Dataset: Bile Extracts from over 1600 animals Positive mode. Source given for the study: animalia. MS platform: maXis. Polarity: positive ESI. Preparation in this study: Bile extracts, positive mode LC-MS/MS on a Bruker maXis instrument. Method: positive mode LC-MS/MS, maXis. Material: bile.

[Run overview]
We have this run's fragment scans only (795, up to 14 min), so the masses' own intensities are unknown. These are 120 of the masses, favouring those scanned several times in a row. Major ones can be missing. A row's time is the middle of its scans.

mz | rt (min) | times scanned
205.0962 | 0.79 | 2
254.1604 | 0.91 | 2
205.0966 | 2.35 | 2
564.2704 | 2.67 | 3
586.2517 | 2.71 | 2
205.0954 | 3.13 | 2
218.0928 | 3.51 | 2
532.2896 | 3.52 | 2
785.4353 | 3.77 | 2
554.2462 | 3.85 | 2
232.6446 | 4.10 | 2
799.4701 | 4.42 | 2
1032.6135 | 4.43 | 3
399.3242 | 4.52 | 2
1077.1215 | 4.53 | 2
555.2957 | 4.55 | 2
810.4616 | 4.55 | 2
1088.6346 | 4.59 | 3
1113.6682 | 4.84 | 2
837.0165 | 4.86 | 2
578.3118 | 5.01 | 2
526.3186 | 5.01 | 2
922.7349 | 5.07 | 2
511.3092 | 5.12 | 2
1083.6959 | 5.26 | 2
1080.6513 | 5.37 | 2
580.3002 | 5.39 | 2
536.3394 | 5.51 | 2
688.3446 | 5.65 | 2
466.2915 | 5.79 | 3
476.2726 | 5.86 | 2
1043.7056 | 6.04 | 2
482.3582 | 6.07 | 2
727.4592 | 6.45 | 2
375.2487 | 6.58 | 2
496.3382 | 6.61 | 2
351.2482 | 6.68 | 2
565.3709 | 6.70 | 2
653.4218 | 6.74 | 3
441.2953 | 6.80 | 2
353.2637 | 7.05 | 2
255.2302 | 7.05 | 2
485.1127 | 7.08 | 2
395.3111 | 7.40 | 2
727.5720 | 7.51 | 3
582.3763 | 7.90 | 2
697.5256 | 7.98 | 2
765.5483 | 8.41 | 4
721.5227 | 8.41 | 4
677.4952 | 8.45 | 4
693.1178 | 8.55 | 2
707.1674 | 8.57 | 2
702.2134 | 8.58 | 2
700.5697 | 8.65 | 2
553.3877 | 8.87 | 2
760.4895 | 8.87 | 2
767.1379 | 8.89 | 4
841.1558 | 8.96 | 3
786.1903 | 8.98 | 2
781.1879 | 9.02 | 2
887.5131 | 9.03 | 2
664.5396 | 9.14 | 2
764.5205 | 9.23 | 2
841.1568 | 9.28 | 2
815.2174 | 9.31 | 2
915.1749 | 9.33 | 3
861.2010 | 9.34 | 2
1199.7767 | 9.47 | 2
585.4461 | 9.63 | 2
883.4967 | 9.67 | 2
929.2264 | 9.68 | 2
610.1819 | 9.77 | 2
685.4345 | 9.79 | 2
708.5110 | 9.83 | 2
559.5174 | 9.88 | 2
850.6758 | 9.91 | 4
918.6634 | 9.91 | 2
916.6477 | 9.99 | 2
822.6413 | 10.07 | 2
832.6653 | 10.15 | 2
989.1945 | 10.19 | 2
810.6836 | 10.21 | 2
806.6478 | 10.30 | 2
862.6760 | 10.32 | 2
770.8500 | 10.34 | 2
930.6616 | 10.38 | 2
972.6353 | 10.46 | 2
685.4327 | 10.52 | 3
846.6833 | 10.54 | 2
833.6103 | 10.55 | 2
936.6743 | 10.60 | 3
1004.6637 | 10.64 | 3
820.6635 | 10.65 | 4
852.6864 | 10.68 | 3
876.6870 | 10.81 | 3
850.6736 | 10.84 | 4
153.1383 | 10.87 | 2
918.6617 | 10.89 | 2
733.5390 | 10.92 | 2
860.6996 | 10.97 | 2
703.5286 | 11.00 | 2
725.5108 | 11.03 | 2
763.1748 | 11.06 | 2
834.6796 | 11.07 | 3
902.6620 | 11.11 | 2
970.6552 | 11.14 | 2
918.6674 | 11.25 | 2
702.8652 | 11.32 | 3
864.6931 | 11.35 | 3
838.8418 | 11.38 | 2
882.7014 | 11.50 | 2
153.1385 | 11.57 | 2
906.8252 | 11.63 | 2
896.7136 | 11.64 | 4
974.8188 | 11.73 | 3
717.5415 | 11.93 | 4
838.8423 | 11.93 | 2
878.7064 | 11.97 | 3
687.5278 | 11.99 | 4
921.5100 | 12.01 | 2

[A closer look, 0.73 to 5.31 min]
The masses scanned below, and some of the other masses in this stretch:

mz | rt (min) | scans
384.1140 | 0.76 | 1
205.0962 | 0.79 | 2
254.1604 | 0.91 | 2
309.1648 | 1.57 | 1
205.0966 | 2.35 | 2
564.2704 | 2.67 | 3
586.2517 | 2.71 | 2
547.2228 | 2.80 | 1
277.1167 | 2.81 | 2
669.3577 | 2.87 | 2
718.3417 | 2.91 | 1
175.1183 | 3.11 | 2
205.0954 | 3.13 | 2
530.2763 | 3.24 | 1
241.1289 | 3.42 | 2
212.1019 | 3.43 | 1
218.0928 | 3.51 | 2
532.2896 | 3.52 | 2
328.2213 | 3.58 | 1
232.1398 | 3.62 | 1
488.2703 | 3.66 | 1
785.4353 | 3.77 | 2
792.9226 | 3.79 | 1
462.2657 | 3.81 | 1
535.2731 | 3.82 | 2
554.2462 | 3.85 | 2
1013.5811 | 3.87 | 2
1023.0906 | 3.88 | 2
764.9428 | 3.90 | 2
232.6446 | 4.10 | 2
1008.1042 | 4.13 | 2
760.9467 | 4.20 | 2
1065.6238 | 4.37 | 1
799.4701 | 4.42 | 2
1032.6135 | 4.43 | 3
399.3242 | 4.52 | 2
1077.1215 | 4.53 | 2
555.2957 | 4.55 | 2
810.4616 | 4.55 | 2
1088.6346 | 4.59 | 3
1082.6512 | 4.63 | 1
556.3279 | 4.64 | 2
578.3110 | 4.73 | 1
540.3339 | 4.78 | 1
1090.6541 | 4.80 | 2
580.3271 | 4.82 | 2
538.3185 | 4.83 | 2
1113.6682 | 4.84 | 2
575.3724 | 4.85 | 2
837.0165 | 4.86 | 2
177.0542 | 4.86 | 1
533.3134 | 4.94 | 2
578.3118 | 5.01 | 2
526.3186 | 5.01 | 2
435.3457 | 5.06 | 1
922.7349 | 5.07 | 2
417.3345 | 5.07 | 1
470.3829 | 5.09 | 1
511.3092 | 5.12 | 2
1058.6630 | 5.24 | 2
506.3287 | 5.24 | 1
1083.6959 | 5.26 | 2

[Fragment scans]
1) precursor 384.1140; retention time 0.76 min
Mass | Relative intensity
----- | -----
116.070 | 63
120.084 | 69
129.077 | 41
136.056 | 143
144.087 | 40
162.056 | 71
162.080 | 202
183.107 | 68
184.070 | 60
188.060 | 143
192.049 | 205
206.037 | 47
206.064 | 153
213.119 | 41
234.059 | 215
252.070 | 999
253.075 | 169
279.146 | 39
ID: Level 3: C14H17N5O8 | [M+H]+ | S-N6-succinyladenosine or isomer | O=C(O)CC(Nc1ncnc2c1ncn2C1OC(CO)C(O)C1O)C(=O)O.
Peak formulas, by exact mass: m/z 234.059 C8H12NO7+ (loss of C6H6N4O); m/z 192.049 C6H10NO6+ (loss of C8H8N4O2)

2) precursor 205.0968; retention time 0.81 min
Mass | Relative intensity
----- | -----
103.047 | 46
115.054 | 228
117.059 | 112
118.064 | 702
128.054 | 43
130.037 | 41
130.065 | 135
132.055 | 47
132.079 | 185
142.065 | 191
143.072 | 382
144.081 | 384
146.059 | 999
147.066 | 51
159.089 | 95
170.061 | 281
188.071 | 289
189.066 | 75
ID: C11H12N2O2, seen as [M+H]+. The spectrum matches Tryptophan, NC(Cc1c[nH]c2ccccc12)C(=O)O (MSI level 2).
Peak formulas, by exact mass: m/z 188.071 C11H10NO2+ (loss of NH3); m/z 146.059 C9H8NO+ (loss of C2H5NO); m/z 144.081 C10H10N+ (loss of CH3NO2); m/z 143.072 C10H9N+•; m/z 142.065 C10H8N+ (loss of CH5NO2); m/z 132.079 C9H10N+ (*Cc1c[nH]c2ccccc12); m/z 130.065 C9H8N+ indolylmethyl (quinolinium); m/z 118.064 C8H8N+ (*c1c[nH]c2ccccc12); m/z 115.054 C9H7+ (loss of C2H6N2O2)

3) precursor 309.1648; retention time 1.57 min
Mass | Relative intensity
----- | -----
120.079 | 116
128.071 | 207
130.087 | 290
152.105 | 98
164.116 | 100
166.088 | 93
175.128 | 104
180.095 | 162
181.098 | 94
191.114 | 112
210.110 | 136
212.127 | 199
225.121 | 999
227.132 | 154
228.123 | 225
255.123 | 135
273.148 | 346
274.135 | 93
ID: [M+H]+ of C12H24N2O7; best candidate, uncertain: fructosyl-lysine, NC(CCCCNCC(=O)C(O)C(O)C(O)CO)C(=O)O. (p = 0.58).
Peak formulas, by exact mass: m/z 228.123 C11H18NO4+; m/z 225.121 C11H17N2O3+; m/z 212.127 C11H18NO3+; m/z 181.098 C9H13N2O2+; m/z 130.087 C6H12NO2+ (loss of C6H13NO5); m/z 128.071 C6H10NO2+ (loss of C6H15NO5); m/z 120.079 C8H10N+
Chance of each structure for C12H24N2O7 [M+H]+: 58% fructosyl-lysine, NC(CCCCNCC(=O)C(O)C(O)C(O)CO)C(=O)O; 42% other

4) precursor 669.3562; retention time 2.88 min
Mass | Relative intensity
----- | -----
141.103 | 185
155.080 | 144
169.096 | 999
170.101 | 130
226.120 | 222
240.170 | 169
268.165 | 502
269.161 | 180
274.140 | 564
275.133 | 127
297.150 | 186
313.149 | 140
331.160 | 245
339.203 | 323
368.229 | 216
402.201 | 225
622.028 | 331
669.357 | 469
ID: Small ions: 141.103 C7H13N2O+. Formula: undetermined. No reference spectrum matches.

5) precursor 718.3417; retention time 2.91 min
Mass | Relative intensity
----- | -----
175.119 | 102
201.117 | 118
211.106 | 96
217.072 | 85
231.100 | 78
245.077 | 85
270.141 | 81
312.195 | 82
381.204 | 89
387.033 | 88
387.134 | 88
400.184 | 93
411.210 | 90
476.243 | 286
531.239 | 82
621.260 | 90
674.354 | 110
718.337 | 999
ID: Mass differences fit CO2 to 674.354. Formula: undetermined. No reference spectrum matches.

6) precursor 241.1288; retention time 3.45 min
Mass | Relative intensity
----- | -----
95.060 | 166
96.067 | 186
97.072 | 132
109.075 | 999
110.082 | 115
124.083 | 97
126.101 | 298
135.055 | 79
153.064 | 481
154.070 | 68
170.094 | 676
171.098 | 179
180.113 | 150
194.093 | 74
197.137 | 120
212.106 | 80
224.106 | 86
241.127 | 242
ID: Neutral formula C10H16N4O3 ([M+H]+); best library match Anserine, SMILES Cn1cncc1CC(NC(=O)CCN)C(=O)O.
Peak formulas, by exact mass: m/z 241.127 precursor; m/z 194.093 C9H12N3O2+ (loss of CH5NO); m/z 180.113 C9H14N3O+ (loss of CH3NO2); m/z 153.064 C7H9N2O2+ (*C(Cc1cncn1C)C(=O)O); m/z 135.055 C7H7N2O+ (loss of C3H10N2O2); m/z 126.101 C6H12N3+ (loss of C4H5NO3); m/z 109.075 C6H9N2+ (loss of C4H8N2O3); m/z 95.060 C5H7N2+ (*Cc1cncn1C)

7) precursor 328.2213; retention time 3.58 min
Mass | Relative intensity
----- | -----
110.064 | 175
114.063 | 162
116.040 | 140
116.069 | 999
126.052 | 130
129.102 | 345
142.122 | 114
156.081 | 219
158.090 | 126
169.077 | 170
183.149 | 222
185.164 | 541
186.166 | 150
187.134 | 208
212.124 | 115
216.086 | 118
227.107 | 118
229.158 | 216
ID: Likely formula C16H29N3O4 ([M+H]+, ion C16H30N3O4+). (p = 0.71).
Peak formulas, by exact mass: m/z 229.158 C14H19N3+•; m/z 187.134 C10H19O3+ (loss of C6H11N3O); m/z 185.164 C10H21N2O+ (loss of C6H9NO3); m/z 183.149 C10H19N2O+ (loss of C6H11NO3); m/z 169.077 C11H9N2+; m/z 156.081 C11H10N+; m/z 142.122 C8H16NO+ (loss of C8H14N2O3); m/z 129.102 C6H13N2O+ (loss of C10H17NO3); m/z 116.069 C5H10NO2+
Chance of each structure for C16H29N3O4 [M+H]+: 15% Ile-Val-Pro, CCC(C)C(N)C(=O)NC(C(=O)N1CCCC1C(=O)O)C(C)C; 14% Val-Leu-Pro, CC(C)CC(NC(=O)C(N)C(C)C)C(=O)N1CCCC1C(=O)O; 11% Leu-Val-Pro, CC(C)CC(N)C(=O)NC(C(=O)N1CCCC1C(=O)O)C(C)C; 8% Val-Ile-Pro, CCC(C)C(NC(=O)C(N)C(C)C)C(=O)N1CCCC1C(=O)O; 52% other

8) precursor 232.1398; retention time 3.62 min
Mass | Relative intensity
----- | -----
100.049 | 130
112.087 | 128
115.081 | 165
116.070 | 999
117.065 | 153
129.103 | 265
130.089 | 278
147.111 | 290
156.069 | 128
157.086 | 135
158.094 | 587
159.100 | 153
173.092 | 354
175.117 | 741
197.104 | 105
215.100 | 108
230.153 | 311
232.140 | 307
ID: Likely Gly-Arg, N=C(N)NCCCC(NC(=O)CN)C(=O)O or a close isomer (C8H17N5O3, [M+H]+). (p = 0.70).
Peak formulas, by exact mass: m/z 232.140 precursor; m/z 197.104 C8H13N4O2+ (loss of H2O + NH3); m/z 175.117 C6H15N4O2+ (loss of C2H3NO); m/z 173.092 C7H13N2O3+ (loss of CH5N3); m/z 147.111 C6H15N2O2+ (loss of C2H3N3O); m/z 129.103 C6H13N2O+ (loss of C2H5N3O2); m/z 117.065 C4H9N2O2+ (loss of C4H9N3O); m/z 116.070 C5H10NO2+ (loss of C3H8N4O); m/z 112.087 C5H10N3+ (loss of C3H8N2O3); m/z 100.049 C3H6N3O+ (loss of C5H12N2O2)

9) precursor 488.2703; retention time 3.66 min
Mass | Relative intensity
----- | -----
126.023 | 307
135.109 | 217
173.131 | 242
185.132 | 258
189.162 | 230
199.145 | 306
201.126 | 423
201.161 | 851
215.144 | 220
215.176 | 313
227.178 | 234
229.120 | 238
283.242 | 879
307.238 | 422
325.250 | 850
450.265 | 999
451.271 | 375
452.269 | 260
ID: Formula: undetermined. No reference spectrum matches.

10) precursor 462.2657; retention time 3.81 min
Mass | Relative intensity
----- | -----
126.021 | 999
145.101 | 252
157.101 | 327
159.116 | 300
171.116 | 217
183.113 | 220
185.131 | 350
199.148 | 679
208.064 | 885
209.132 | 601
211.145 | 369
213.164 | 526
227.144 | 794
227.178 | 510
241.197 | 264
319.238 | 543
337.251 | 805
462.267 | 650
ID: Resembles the [M+H-2H2O]+ spectrum of Taurodeoxycholic acid (CC(CCC(=O)NCCS(=O)(=O)O)C1CCC2C3CCC4CC(O)CCC4(C)C3CC(O)C12C, m/z 464.2829); the precursor differs by -H2. That gives C26H40NO4S+. The link is tentative.
Peak formulas, by exact mass: m/z 462.267 precursor; m/z 337.251 C24H33O+ (loss of C2H7NO3S); m/z 241.197 C15H29S+; m/z 227.178 C17H23+; m/z 227.144 C16H19O+; m/z 213.164 C16H21+; m/z 209.132 C16H17+; m/z 208.064 C7H14NO4S+; m/z 199.148 C15H19+; m/z 185.131 C14H17+; m/z 171.116 C13H15+; m/z 159.116 C12H15+; m/z 157.101 C12H13+; m/z 145.101 C11H13+; m/z 126.021 C2H8NO3S+

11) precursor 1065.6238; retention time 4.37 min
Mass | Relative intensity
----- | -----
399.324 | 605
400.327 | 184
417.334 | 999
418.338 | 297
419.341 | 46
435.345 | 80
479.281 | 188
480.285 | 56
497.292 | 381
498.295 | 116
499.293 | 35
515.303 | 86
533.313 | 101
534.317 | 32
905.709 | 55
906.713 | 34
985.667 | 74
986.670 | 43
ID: Ion formula C54H97O16S2+; adduct and structure open. (p = 1.00).
Peak formulas, by exact mass: m/z 985.667 C54H97O13S+ (loss of SO3); m/z 417.334 C27H45O3+; m/z 399.324 C27H43O2+
Chance of each structure for C27H48O8S [2M+H]+: 24% 5b-Cyprinol sulfate, CC(CCCC(CO)COS(=O)(=O)O)C1CCC2C3C(O)CC4CC(O)CCC4(C)C3CC(O)C12C; 7% CC(CCCC(CO)COS(=O)(=O)O)C1CCC2C3C(O)CC4CC(O)CCC4(C)C3C(O)CC12C; 3% CC(CCCC(C)(O)COS(=O)(=O)O)C1CCC2C3C(O)CC4CC(O)CCC4(C)C3CC(O)C12C; 66% other

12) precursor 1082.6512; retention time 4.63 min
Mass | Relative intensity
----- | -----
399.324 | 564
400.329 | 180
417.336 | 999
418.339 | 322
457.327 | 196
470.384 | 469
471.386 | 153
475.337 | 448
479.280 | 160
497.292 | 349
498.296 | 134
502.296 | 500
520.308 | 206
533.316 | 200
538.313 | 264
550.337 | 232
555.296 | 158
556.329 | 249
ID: Ion formula C54H100NO16S2+; adduct and structure open. Another ion of the same compound would help confirm this. (p = 0.90).
Peak formulas, by exact mass: m/z 457.327 C29H45O4+; m/z 399.324 C27H43O2+

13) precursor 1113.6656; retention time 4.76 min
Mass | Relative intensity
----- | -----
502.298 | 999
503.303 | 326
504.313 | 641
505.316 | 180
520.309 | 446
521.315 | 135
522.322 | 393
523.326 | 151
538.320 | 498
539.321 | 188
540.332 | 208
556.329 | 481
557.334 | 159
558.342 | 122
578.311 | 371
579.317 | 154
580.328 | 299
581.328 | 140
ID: Best ion formula, uncertain: C58H99N2O14S2+. The selected precursor is its M+2 isotope peak.

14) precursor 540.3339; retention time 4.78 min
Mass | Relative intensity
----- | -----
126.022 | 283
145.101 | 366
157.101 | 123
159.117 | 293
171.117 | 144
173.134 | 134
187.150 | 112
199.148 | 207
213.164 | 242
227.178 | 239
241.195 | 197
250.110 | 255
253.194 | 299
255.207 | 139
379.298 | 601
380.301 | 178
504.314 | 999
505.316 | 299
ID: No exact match. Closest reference: (((3a,7a,14a)-3,7,14-trihydroxy-24-oxocholan-24-yl)amino)ethanesulfonic acid, CC(CCC(=O)NCCS(=O)(=O)O)C1CCC2(O)C3C(O)CC4CC(O)CCC4(C)C3CCC12C ([M+H-H2O]+ 498.2884), shifted by +42.0470 (+C3H6). Ion formula C29H50NO6S+. The formula is firmer than the structure.
Peak formulas, by exact mass: m/z 504.314 C29H46NO4S+ (loss of 2 H2O); m/z 379.298 C27H39O+; m/z 253.194 C19H25+; m/z 250.110 C10H20NO4S+; m/z 241.195 C18H25+; m/z 227.178 C17H23+; m/z 213.164 C16H21+; m/z 199.148 C15H19+; m/z 187.150 C11H23S+; m/z 171.117 C13H15+; m/z 159.117 C12H15+; m/z 157.101 C12H13+; m/z 145.101 C11H13+; m/z 126.022 C2H8NO3S+

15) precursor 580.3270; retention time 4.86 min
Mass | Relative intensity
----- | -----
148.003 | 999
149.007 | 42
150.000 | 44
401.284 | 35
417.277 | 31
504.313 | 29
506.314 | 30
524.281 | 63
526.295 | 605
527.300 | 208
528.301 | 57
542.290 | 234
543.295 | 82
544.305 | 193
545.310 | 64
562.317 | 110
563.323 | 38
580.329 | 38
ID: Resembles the [M+Na]+ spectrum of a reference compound (CC(CCC(O)C(C)C(=O)NCCS(=O)(=O)O)C1CCC2C3C(O)CC4CC(O)CCC4(C)C3CC(O)C12C, m/z 596.3228); the precursor differs by -O. Formula C29H51NO7S, [M+Na]+. Probably one oxygen fewer (a deoxy form); the site is not known. The formula is firmer than the structure.
Peak formulas, by exact mass: m/z 580.329 precursor; m/z 562.317 C29H49NNaO6S+ (loss of H2O)

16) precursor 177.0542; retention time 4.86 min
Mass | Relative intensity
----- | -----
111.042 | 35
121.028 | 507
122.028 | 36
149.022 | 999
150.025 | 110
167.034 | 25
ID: Ion formula C10H9O3+; adduct and structure open. (p = 0.99). Likely class: Benzene and substituted derivatives.
Peak formulas, by exact mass: m/z 149.022 C8H5O3+ (loss of C2H4); m/z 121.028 C7H5O2+ (loss of C3H4O)

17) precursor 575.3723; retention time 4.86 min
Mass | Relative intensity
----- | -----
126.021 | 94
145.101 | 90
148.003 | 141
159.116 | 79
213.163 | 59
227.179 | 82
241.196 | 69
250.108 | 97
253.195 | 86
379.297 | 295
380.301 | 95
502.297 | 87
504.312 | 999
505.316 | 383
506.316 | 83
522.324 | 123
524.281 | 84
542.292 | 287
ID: Appears at about the same time as scan 15, and together they fit one molecule, C29H51NO7S, as [M+Na]+ there and [M+NH4]+ here. So this ion is probably C29H55N2O7S+.
Peak formulas, by exact mass: m/z 522.324 C29H48NO5S+ (loss of 2 H2O + NH3); m/z 504.312 C29H46NO4S+; m/z 253.195 C19H25+; m/z 227.179 C17H23+; m/z 213.163 C16H21+; m/z 159.116 C12H15+; m/z 145.101 C11H13+; m/z 126.021 C2H8NO3S+
Chance of each structure for C29H51NO7S [M+NH4]+: 47% CC(CCCC(C)C1CCC2C3C(O)CC4CC(O)CCC4(C)C3CC(O)C12C)C(=O)NCCS(=O)(=O)O; 53% other

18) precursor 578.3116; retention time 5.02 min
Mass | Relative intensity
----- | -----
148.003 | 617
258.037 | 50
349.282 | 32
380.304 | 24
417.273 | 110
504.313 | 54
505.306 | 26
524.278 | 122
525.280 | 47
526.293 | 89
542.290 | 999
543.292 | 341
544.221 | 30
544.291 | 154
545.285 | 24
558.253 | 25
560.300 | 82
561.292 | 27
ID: Likely formula C29H49NO7S ([M+Na]+, ion C29H49NNaO7S+). (p = 0.97).
Peak formulas, by exact mass: m/z 560.300 C29H47NNaO6S+ (loss of H2O)

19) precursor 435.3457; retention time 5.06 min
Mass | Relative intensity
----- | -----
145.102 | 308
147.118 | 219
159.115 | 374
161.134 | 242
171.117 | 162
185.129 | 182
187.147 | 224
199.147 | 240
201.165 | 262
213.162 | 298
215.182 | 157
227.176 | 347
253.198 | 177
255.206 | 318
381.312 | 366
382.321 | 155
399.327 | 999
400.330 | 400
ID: Likely Latimerol, CC(CCCC(CO)CO)C1CCC2C3C(O)CC4CC(O)CCC4(C)C3CC(O)C12C or a close isomer (C27H48O5, [M+H-H2O]+). (p = 0.80).
Peak formulas, by exact mass: m/z 399.327 C27H43O2+ (loss of 2 H2O); m/z 382.321 C27H42O+•; m/z 381.312 C27H41O+ (loss of 3 H2O); m/z 213.162 C16H21+; m/z 199.147 C15H19+; m/z 187.147 C14H19+; m/z 171.117 C13H15+

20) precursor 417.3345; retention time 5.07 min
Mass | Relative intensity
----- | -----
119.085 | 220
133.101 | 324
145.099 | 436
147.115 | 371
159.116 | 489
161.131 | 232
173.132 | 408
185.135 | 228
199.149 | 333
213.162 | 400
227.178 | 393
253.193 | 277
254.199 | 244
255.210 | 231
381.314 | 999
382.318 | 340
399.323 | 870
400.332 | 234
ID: Elutes with scan 19, and together they fit one molecule, C27H48O5, as [M+H-H2O]+ there and [M+H-2H2O]+ here. The ion is then C27H45O3+.
Peak formulas, by exact mass: m/z 400.332 C27H44O2+•; m/z 399.323 C27H43O2+ (loss of H2O); m/z 381.314 C27H41O+ (loss of 2 H2O); m/z 255.210 C19H27+ (loss of C8H18O3); m/z 227.178 C17H23+ (loss of C10H22O3); m/z 213.162 C16H21+; m/z 199.149 C15H19+; m/z 173.132 C13H17+; m/z 161.131 C12H17+; m/z 159.116 C12H15+; m/z 147.115 C11H15+; m/z 133.101 C10H13+; m/z 119.085 C9H11+

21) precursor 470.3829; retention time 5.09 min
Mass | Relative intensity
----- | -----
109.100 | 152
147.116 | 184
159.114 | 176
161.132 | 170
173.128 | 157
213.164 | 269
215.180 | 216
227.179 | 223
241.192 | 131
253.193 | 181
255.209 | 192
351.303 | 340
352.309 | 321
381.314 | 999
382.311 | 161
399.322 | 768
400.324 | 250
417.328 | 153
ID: Ion formula C27H52NO5+; adduct and structure open. (p = 0.99).
Peak formulas, by exact mass: m/z 399.322 C27H43O2+; m/z 382.311 C26H40NO+; m/z 381.314 C27H41O+; m/z 352.309 C26H40+•; m/z 351.303 C26H39+; m/z 255.209 C19H27+; m/z 253.193 C19H25+; m/z 227.179 C17H23+; m/z 215.180 C16H23+; m/z 213.164 C16H21+; m/z 161.132 C12H17+; m/z 147.116 C11H15+; m/z 109.100 C8H13+

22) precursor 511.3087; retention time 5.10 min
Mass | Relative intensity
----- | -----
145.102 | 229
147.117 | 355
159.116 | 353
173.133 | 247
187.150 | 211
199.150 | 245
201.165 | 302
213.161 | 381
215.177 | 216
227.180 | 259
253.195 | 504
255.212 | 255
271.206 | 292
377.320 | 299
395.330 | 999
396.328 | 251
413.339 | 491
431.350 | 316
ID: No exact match. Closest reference: a known compound, CC(CCCC(C)(O)COS(=O)(=O)O)C1CCC2C3C(O)CC4CC(O)CCC4(C)C3CC(O)C12C ([M+H-2H2O]+ 497.2931), shifted by +14.0157 (+CH2). That gives C28H47O6S+. Suggests one more CH2 (methylated form or homolog). The formula is firmer than the structure.
Peak formulas, by exact mass: m/z 431.350 C28H47O3+ (loss of SO3); m/z 413.339 C28H45O2+ (loss of H2O4S); m/z 395.330 C25H47OS+ (loss of C3O5); m/z 377.320 C25H45S+ (loss of C3H2O6); m/z 253.195 C19H25+; m/z 227.180 C17H23+; m/z 215.177 C16H23+; m/z 213.161 C16H21+; m/z 201.165 C12H25S+; m/z 199.150 C12H23S+; m/z 187.150 C11H23S+; m/z 173.133 C13H17+; m/z 159.116 C12H15+; m/z 147.117 C11H15+; m/z 145.102 C11H13+

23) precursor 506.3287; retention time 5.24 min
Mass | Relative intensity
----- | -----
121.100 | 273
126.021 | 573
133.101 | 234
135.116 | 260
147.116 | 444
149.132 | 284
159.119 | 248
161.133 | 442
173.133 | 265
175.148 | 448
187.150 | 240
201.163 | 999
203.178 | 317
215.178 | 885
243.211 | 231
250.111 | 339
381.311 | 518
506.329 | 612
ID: Level 3: related to the [M+H-2H2O]+ ion of Taurodeoxycholic acid, CC(CCC(=O)NCCS(=O)(=O)O)C1CCC2C3CCC4CC(O)CCC4(C)C3CC(O)C12C, with +C3H6 (+42.0470 Da). Ion formula C29H48NO4S+. Treat the relationship as a lead only.
Peak formulas, by exact mass: m/z 506.329 precursor; m/z 381.311 C27H41O+ (loss of C2H7NO3S); m/z 250.111 C10H20NO4S+; m/z 243.211 C18H27+; m/z 215.178 C16H23+; m/z 203.178 C15H23+; m/z 201.163 C15H21+; m/z 187.150 C11H23S+; m/z 175.148 C13H19+; m/z 173.133 C13H17+; m/z 161.133 C12H17+; m/z 159.119 C9H19S+; m/z 149.132 C11H17+; m/z 147.116 C11H15+; m/z 135.116 C10H15+; m/z 133.101 C10H13+; m/z 126.021 C2H8NO3S+; m/z 121.100 C9H13+

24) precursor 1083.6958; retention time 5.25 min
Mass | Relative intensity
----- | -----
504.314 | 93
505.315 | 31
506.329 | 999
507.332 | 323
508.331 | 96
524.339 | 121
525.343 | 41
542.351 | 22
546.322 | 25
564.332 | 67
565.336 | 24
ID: Ion formula C58H103N2O12S2+; adduct and structure open. (p = 0.94)

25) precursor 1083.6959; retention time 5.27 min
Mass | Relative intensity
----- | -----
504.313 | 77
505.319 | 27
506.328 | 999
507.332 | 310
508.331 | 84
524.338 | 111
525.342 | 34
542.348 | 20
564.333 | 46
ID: Ion formula C58H103N2O12S2+; adduct and structure open. (p = 0.94) Likely class: Steroids and steroid derivatives.

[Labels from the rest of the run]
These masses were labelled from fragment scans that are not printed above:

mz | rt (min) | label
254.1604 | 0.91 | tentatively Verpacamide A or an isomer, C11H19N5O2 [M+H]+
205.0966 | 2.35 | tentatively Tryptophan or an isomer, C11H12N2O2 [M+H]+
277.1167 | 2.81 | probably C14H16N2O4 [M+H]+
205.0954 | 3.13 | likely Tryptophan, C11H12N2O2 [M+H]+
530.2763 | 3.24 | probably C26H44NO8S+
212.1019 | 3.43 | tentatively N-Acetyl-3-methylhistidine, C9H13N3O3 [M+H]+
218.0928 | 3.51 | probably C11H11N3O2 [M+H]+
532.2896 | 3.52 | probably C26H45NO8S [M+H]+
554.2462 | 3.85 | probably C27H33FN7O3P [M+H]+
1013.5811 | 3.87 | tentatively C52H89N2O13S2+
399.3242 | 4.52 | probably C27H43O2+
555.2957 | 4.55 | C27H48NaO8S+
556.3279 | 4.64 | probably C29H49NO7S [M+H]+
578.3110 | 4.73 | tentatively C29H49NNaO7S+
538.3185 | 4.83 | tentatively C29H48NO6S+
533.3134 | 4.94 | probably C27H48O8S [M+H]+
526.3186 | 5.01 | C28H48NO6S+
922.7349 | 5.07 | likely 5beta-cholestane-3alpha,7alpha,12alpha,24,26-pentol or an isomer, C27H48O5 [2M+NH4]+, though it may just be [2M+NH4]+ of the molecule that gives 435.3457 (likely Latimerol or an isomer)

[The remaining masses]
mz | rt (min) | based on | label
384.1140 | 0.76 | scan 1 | tentatively S-N6-succinyladenosine or an isomer, C14H17N5O8 [M+H]+
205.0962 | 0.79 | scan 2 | putatively Tryptophan, C11H12N2O2 [M+H]+
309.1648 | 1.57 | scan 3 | tentatively fructosyl-lysine, C12H24N2O7 [M+H]+
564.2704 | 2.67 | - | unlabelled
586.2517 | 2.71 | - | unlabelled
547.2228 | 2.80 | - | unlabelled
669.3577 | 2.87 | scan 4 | unlabelled
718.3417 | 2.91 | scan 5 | unlabelled
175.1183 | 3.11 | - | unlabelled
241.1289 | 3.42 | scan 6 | putatively Anserine, C10H16N4O3 [M+H]+
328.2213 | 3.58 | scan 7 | probably C16H29N3O4 [M+H]+
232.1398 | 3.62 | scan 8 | likely Gly-Arg or an isomer, C8H17N5O3 [M+H]+
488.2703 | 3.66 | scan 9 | unlabelled
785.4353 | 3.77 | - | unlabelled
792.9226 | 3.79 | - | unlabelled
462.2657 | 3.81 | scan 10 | C26H40NO4S+
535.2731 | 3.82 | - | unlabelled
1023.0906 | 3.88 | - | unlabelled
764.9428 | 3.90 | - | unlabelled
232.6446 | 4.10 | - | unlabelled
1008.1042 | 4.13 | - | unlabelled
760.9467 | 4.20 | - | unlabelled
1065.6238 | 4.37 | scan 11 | C54H97O16S2+
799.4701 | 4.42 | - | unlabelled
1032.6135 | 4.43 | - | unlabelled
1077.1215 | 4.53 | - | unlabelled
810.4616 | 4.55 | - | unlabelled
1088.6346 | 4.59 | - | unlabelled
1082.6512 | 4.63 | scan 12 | probably C54H100NO16S2+
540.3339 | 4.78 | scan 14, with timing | probably [M+H-H2O]+ of the molecule that gives 575.3724 (C29H51NO7S)
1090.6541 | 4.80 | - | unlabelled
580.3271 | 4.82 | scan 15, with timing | probably [M+Na]+ of the molecule that gives 575.3724 (C29H51NO7S)
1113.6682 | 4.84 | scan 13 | perhaps an isotope peak of C58H99N2O14S2+
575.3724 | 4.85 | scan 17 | probably C29H51NO7S [M+NH4]+
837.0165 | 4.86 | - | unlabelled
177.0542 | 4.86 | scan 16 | C10H9O3+
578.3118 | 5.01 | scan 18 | probably C29H49NO7S [M+Na]+
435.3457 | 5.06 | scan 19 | likely Latimerol or an isomer, C27H48O5 [M+H-H2O]+
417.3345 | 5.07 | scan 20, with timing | probably [M+H-2H2O]+ of the molecule that gives 435.3457 (likely Latimerol or an isomer)
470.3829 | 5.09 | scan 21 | C27H52NO5+
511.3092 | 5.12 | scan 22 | C28H47O6S+
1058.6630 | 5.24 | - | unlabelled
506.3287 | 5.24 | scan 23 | C29H48NO4S+
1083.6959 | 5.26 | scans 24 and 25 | C58H103N2O12S2+

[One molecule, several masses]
- At 4.85 min, 3 masses probably come from one molecule, C29H51NO7S: 575.3724 [M+NH4]+, 580.3271 [M+Na]+ and 540.3339 [M+H-H2O]+.
- At 5.06 min, 2 masses probably come from one molecule, likely Latimerol or an isomer (C27H48O5): 435.3457 [M+H-H2O]+ and 417.3345 [M+H-2H2O]+.